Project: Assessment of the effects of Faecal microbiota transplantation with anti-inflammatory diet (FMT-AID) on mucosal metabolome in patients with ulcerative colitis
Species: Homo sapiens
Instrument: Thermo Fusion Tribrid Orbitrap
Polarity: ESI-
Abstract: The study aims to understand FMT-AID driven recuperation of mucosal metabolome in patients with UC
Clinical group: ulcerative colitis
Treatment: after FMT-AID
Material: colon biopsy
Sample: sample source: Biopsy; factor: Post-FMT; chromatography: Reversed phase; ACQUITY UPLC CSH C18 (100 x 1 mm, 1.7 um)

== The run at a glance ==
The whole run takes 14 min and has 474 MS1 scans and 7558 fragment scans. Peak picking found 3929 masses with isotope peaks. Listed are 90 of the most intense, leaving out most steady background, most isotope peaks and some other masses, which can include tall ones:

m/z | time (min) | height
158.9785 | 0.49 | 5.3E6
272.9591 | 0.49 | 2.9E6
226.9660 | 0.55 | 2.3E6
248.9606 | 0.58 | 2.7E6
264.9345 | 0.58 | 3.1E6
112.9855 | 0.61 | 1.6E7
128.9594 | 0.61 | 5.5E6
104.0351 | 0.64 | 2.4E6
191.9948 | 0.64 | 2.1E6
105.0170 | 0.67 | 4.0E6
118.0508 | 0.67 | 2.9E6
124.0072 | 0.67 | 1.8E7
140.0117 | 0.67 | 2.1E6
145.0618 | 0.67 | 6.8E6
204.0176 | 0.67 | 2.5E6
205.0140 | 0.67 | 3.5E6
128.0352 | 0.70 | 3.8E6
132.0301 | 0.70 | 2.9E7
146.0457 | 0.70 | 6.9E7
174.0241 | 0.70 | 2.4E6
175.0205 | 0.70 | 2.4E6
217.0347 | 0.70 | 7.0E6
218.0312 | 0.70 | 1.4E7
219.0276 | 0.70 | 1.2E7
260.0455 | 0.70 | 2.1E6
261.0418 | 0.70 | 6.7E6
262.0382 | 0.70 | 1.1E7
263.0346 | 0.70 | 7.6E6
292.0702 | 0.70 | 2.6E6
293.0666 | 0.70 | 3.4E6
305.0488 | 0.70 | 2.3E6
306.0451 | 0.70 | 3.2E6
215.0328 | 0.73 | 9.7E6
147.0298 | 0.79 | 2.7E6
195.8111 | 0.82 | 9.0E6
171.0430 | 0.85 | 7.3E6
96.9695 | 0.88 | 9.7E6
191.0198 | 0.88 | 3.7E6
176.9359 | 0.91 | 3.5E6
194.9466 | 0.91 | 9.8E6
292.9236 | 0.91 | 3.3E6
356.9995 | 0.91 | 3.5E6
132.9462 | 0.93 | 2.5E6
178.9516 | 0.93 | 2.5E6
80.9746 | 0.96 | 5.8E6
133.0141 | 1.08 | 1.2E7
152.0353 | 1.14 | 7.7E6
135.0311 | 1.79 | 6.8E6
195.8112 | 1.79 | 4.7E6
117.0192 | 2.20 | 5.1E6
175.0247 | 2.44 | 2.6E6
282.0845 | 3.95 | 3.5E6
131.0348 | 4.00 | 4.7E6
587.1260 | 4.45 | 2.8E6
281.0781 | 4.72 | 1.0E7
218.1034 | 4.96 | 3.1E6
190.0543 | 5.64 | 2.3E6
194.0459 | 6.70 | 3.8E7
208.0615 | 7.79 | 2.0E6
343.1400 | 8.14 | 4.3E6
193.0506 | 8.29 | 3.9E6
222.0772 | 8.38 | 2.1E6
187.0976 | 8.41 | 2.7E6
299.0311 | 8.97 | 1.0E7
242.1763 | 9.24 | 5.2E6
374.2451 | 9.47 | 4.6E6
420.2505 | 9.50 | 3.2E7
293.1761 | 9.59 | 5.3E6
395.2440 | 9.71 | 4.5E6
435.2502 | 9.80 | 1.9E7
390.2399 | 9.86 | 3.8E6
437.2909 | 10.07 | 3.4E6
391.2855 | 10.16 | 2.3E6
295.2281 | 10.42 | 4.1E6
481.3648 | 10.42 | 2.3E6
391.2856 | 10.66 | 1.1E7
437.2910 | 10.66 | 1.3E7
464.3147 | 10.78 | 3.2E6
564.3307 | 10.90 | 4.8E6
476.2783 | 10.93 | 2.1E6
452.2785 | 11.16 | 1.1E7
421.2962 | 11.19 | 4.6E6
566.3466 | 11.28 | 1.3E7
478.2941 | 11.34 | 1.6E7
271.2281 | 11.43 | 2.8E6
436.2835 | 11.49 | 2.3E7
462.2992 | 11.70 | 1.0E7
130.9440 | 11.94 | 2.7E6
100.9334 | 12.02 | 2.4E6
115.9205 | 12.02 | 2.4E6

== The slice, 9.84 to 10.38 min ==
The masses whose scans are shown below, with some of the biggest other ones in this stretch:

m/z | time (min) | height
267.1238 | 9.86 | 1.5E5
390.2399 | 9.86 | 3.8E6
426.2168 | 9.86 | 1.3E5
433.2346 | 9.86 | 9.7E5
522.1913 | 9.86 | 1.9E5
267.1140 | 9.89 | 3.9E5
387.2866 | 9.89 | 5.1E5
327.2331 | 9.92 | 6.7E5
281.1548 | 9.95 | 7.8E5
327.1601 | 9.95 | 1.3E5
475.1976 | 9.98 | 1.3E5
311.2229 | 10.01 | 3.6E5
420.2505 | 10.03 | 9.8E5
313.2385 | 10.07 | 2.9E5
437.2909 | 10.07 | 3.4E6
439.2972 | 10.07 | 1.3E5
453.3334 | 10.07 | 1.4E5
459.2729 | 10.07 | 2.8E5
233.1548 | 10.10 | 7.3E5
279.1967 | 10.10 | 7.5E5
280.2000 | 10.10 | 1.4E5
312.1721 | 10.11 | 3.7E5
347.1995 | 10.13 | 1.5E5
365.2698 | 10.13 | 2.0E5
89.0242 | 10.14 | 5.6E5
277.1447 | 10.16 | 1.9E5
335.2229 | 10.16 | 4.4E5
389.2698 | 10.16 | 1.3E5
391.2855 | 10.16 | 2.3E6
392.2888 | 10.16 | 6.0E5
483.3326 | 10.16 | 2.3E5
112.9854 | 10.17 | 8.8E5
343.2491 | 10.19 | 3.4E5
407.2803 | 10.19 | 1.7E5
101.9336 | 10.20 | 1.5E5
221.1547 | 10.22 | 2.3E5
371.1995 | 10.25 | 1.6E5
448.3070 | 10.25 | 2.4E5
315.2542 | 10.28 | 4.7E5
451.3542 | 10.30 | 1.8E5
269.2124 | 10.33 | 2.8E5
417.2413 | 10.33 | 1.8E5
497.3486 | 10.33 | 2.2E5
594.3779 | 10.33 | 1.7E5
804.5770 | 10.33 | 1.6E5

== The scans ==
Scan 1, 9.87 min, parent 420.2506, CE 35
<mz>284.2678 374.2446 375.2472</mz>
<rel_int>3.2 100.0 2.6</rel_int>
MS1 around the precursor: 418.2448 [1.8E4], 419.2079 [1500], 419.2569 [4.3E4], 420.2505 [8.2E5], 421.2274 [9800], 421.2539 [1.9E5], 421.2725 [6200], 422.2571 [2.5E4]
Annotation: Losses from the precursor: CH2O2 to 374.2446. Best ion formula, uncertain: C22H34N3O5-.

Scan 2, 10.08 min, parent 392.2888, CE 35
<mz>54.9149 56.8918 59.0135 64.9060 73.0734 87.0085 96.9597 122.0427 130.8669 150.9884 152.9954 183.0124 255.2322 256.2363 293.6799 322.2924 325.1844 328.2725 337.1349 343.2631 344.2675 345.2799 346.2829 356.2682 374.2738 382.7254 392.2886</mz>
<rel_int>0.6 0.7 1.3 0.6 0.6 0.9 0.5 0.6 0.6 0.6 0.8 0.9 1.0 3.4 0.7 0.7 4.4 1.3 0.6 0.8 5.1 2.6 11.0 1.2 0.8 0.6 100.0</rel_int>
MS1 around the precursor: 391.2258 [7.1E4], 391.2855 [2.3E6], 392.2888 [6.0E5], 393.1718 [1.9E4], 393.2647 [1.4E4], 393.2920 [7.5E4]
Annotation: Losses from the precursor: CH2O2 to 346.2829, CH2O2 + H2O to 328.2725. Composition C24H39O4-; not identified further. The selected precursor is its M+1 isotope peak.

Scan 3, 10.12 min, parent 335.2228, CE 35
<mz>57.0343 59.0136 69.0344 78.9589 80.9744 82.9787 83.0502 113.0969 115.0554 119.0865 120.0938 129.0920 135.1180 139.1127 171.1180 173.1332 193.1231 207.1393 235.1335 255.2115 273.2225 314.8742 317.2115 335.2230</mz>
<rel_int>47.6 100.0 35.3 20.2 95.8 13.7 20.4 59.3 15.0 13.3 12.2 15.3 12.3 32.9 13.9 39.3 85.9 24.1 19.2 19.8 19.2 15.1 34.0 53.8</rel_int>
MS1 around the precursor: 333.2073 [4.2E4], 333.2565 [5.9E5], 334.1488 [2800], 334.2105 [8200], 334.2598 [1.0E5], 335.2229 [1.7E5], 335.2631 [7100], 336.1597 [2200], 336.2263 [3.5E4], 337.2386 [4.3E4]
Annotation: Losses from the precursor: H2O to 317.2115. Tentatively the lipid FA 20:4;O2 (C20H32O4, [M-H]-).

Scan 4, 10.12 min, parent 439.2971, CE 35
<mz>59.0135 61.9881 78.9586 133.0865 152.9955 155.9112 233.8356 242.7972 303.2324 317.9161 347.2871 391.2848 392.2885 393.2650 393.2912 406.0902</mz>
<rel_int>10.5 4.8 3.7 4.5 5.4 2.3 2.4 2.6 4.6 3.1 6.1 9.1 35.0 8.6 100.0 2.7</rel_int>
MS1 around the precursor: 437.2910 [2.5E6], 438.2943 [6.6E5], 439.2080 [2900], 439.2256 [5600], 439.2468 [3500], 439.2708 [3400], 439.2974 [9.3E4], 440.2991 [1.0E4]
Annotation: Losses from the precursor: CH2O2 to 393.2912.

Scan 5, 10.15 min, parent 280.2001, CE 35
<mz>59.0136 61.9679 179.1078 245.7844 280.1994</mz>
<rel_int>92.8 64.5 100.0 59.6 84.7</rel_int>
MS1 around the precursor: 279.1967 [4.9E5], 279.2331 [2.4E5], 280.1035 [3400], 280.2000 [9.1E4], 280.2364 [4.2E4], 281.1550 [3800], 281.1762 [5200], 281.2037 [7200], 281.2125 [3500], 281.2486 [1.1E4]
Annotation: Tentatively the lipid FA 17:3;O (C17H28O3, [M-H]-). The selected precursor is its M+1 isotope peak.

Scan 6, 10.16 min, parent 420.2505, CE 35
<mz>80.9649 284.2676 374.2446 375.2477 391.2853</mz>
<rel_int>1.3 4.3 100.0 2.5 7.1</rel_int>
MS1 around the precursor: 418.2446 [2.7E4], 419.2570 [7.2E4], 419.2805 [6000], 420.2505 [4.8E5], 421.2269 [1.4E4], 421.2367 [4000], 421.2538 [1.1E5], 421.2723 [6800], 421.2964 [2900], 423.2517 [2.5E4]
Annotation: Losses from the precursor: CH2O2 to 374.2446. Best ion formula, uncertain: C22H34N3O5-.

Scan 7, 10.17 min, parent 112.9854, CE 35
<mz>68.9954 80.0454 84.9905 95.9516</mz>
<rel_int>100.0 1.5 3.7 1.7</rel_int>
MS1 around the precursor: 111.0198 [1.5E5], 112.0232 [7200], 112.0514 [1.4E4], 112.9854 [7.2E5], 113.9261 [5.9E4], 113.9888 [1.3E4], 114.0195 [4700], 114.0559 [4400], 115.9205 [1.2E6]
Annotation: Losses from the precursor: CO2 to 68.9954. Tentatively Trifluoroacetic acid, O=C(O)C(F)(F)F (C2HF3O2, [M-H]-).
Chance of each structure for C2HF3O2 [M-H]-: Trifluoroacetic acid, O=C(O)C(F)(F)F 0.54; none of these 0.46

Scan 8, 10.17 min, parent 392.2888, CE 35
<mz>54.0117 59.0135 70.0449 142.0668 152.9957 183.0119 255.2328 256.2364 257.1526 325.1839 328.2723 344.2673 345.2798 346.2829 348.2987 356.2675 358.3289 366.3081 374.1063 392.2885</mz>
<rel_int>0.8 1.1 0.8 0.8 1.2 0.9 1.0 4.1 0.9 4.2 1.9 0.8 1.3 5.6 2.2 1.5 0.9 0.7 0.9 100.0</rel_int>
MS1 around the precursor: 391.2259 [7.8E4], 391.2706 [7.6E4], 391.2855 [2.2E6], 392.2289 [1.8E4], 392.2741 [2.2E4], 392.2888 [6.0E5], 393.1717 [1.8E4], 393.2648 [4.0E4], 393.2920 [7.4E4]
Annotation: Losses from the precursor: 2 H2O to 356.2675, CO2 to 348.2987, CH2O2 to 346.2829, CH2O2 + H2O to 328.2723. Composition C24H39O4-; not identified further. The selected precursor is its M+1 isotope peak.

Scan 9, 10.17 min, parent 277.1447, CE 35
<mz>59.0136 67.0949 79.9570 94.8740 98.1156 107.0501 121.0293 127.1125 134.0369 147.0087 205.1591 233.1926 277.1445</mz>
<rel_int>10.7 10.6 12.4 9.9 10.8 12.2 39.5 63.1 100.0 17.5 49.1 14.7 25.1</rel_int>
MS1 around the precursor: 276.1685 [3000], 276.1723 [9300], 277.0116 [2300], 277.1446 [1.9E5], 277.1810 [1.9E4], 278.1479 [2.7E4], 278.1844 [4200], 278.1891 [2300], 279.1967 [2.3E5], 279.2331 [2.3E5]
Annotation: Ion C16H21O4-, likely [M-H]- of C16H22O4; structure open. Likely class: Benzene and substituted derivatives.

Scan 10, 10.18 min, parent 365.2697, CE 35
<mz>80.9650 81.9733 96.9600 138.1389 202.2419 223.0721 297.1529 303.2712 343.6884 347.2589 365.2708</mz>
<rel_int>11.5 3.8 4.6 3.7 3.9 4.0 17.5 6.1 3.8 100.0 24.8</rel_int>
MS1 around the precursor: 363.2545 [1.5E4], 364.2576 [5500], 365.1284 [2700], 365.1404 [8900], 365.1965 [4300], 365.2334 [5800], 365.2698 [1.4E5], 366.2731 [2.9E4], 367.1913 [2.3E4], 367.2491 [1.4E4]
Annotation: Losses from the precursor: H2O to 347.2589. Best ion formula, uncertain: C22H37O4-.
Chance of each structure for C22H38O4 [M-H]-: CCCCC(C)(C)C=CCC1C(O)CC(=O)C1CCCCCCC(=O)O 0.11; none of these 0.89

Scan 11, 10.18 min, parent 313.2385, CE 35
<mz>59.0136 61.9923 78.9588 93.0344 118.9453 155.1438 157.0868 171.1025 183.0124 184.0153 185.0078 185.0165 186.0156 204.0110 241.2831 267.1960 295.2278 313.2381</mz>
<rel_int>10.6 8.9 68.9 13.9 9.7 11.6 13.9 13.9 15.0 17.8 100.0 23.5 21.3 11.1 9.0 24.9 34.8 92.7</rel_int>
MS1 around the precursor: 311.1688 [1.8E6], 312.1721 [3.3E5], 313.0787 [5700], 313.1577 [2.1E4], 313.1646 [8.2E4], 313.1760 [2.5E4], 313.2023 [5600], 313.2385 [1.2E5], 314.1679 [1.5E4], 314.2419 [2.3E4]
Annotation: Losses from the precursor: H2O to 295.2278. Best ion formula, uncertain: C18H33O4-. The spectrum may be mixed.

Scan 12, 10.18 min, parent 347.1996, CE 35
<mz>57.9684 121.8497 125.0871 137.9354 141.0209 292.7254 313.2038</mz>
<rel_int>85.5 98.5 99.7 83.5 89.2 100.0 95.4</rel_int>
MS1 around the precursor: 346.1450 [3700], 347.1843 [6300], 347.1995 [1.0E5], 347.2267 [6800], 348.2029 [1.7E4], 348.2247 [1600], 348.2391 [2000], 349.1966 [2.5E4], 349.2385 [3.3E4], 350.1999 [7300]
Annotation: Best ion formula, uncertain: C18H32ClO4-. Another ion of the same compound would help confirm this. Some main peaks are unassigned, so the spectrum may be mixed.

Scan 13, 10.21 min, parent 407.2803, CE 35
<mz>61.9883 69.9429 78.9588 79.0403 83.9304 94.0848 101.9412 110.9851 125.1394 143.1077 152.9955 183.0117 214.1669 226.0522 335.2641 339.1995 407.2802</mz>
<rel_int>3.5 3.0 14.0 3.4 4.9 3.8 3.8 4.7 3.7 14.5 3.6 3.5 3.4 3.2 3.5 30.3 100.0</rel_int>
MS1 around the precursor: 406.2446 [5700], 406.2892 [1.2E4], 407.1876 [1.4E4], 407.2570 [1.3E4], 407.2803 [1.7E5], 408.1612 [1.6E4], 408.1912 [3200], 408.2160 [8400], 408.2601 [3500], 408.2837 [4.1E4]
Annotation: Composition C24H39O5-; not identified further. This scan alone may not settle the call.

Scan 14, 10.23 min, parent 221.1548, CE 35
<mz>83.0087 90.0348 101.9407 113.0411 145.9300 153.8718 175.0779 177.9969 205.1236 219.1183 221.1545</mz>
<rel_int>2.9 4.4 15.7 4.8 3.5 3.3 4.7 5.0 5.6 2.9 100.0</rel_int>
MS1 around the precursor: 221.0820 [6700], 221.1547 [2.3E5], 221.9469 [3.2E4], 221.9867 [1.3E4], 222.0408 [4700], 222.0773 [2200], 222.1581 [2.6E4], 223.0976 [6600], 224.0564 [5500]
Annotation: Ion C14H21O2-, likely [M-H]- of C14H22O2; structure open.

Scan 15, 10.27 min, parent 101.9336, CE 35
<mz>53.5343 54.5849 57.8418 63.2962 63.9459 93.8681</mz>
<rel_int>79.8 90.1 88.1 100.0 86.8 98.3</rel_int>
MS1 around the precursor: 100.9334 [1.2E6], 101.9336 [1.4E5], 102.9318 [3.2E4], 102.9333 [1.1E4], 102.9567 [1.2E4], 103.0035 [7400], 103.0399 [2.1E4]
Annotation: Likely inorganic or metal-containing ion. This scan alone may not settle the call.

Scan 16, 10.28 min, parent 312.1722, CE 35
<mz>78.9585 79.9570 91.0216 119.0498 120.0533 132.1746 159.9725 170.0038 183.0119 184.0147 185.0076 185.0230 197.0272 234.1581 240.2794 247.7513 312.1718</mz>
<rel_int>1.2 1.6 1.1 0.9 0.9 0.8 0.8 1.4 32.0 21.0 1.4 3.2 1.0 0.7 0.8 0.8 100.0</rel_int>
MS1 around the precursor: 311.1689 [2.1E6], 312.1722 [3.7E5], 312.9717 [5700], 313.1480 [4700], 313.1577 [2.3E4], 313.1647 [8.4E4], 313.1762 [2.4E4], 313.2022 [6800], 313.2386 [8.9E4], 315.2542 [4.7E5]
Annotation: Ion C17H27O3S-, likely [M-H]- of C17H28O3S; structure open. Likely class: Benzene and substituted derivatives. The selected precursor is its M+1 isotope peak.

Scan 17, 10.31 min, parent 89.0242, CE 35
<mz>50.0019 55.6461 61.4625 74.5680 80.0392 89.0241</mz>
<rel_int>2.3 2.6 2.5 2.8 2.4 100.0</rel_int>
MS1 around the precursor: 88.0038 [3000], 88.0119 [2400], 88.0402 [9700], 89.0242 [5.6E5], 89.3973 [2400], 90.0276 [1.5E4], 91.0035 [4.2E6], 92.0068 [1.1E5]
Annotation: Best ion formula, uncertain: C3H5O3-. This scan alone may not settle the call.

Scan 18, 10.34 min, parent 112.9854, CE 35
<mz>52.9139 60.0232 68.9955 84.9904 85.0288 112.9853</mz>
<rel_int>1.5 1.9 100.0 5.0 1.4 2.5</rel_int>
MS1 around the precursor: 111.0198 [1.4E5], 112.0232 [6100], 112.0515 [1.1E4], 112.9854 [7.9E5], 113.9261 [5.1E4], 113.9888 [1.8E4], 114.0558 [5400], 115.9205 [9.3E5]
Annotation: Losses from the precursor: CO2 to 68.9955. [M-H]- of C2HF3O2, probably Trifluoroacetic acid, O=C(O)C(F)(F)F.
Chance of each structure for C2HF3O2 [M-H]-: Trifluoroacetic acid, O=C(O)C(F)(F)F 0.81; none of these 0.19

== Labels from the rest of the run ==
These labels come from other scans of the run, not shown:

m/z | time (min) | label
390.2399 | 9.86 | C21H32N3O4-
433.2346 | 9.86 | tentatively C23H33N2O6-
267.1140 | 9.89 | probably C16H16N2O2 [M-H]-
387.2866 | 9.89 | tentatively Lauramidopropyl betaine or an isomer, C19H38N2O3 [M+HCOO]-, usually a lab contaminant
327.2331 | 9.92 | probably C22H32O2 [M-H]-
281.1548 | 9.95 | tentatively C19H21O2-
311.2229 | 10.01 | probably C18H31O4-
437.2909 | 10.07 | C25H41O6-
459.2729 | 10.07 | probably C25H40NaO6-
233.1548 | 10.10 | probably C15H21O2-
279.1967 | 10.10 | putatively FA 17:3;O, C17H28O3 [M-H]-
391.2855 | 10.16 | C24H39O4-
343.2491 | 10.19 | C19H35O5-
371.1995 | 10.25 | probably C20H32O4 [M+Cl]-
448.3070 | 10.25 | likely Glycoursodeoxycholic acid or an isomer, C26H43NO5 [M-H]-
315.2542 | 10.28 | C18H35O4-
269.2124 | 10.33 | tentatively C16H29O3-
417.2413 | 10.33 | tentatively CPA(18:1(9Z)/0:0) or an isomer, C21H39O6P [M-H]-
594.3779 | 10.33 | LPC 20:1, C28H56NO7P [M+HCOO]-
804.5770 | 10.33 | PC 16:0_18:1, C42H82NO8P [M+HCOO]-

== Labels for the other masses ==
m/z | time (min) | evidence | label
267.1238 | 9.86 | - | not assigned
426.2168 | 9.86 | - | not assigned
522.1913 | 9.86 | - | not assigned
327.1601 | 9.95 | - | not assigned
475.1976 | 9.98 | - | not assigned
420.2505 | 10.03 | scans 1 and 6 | tentatively C22H34N3O5-
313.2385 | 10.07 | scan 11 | tentatively C18H33O4- (the spectrum may be mixed)
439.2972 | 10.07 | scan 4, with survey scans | probably an isotope peak of 437.2909
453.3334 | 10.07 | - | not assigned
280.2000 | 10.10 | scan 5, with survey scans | probably an isotope peak of 279.1967
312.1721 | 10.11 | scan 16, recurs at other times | perhaps an isotope peak of C17H27O3S- (perhaps background, or a peak's tail)
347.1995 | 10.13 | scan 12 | tentatively C18H32ClO4- (the spectrum may be mixed)
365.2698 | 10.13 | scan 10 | tentatively C22H37O4-
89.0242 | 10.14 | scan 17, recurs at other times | tentatively C3H5O3- (perhaps background, or a peak's tail)
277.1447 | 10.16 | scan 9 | probably C16H22O4 [M-H]-
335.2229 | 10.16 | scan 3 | tentatively FA 20:4;O2, C20H32O4 [M-H]-
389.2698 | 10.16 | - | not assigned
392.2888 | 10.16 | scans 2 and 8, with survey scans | probably an isotope peak of 391.2855
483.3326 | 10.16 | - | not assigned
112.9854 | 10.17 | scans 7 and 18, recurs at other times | likely Trifluoroacetic acid, C2HF3O2 [M-H]-, usually a lab contaminant (perhaps background, or a peak's tail)
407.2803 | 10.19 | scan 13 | probably C24H39O5-
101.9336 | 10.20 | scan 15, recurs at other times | probably an inorganic or metal-containing ion (perhaps background, or a peak's tail)
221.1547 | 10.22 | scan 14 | probably C14H22O2 [M-H]-
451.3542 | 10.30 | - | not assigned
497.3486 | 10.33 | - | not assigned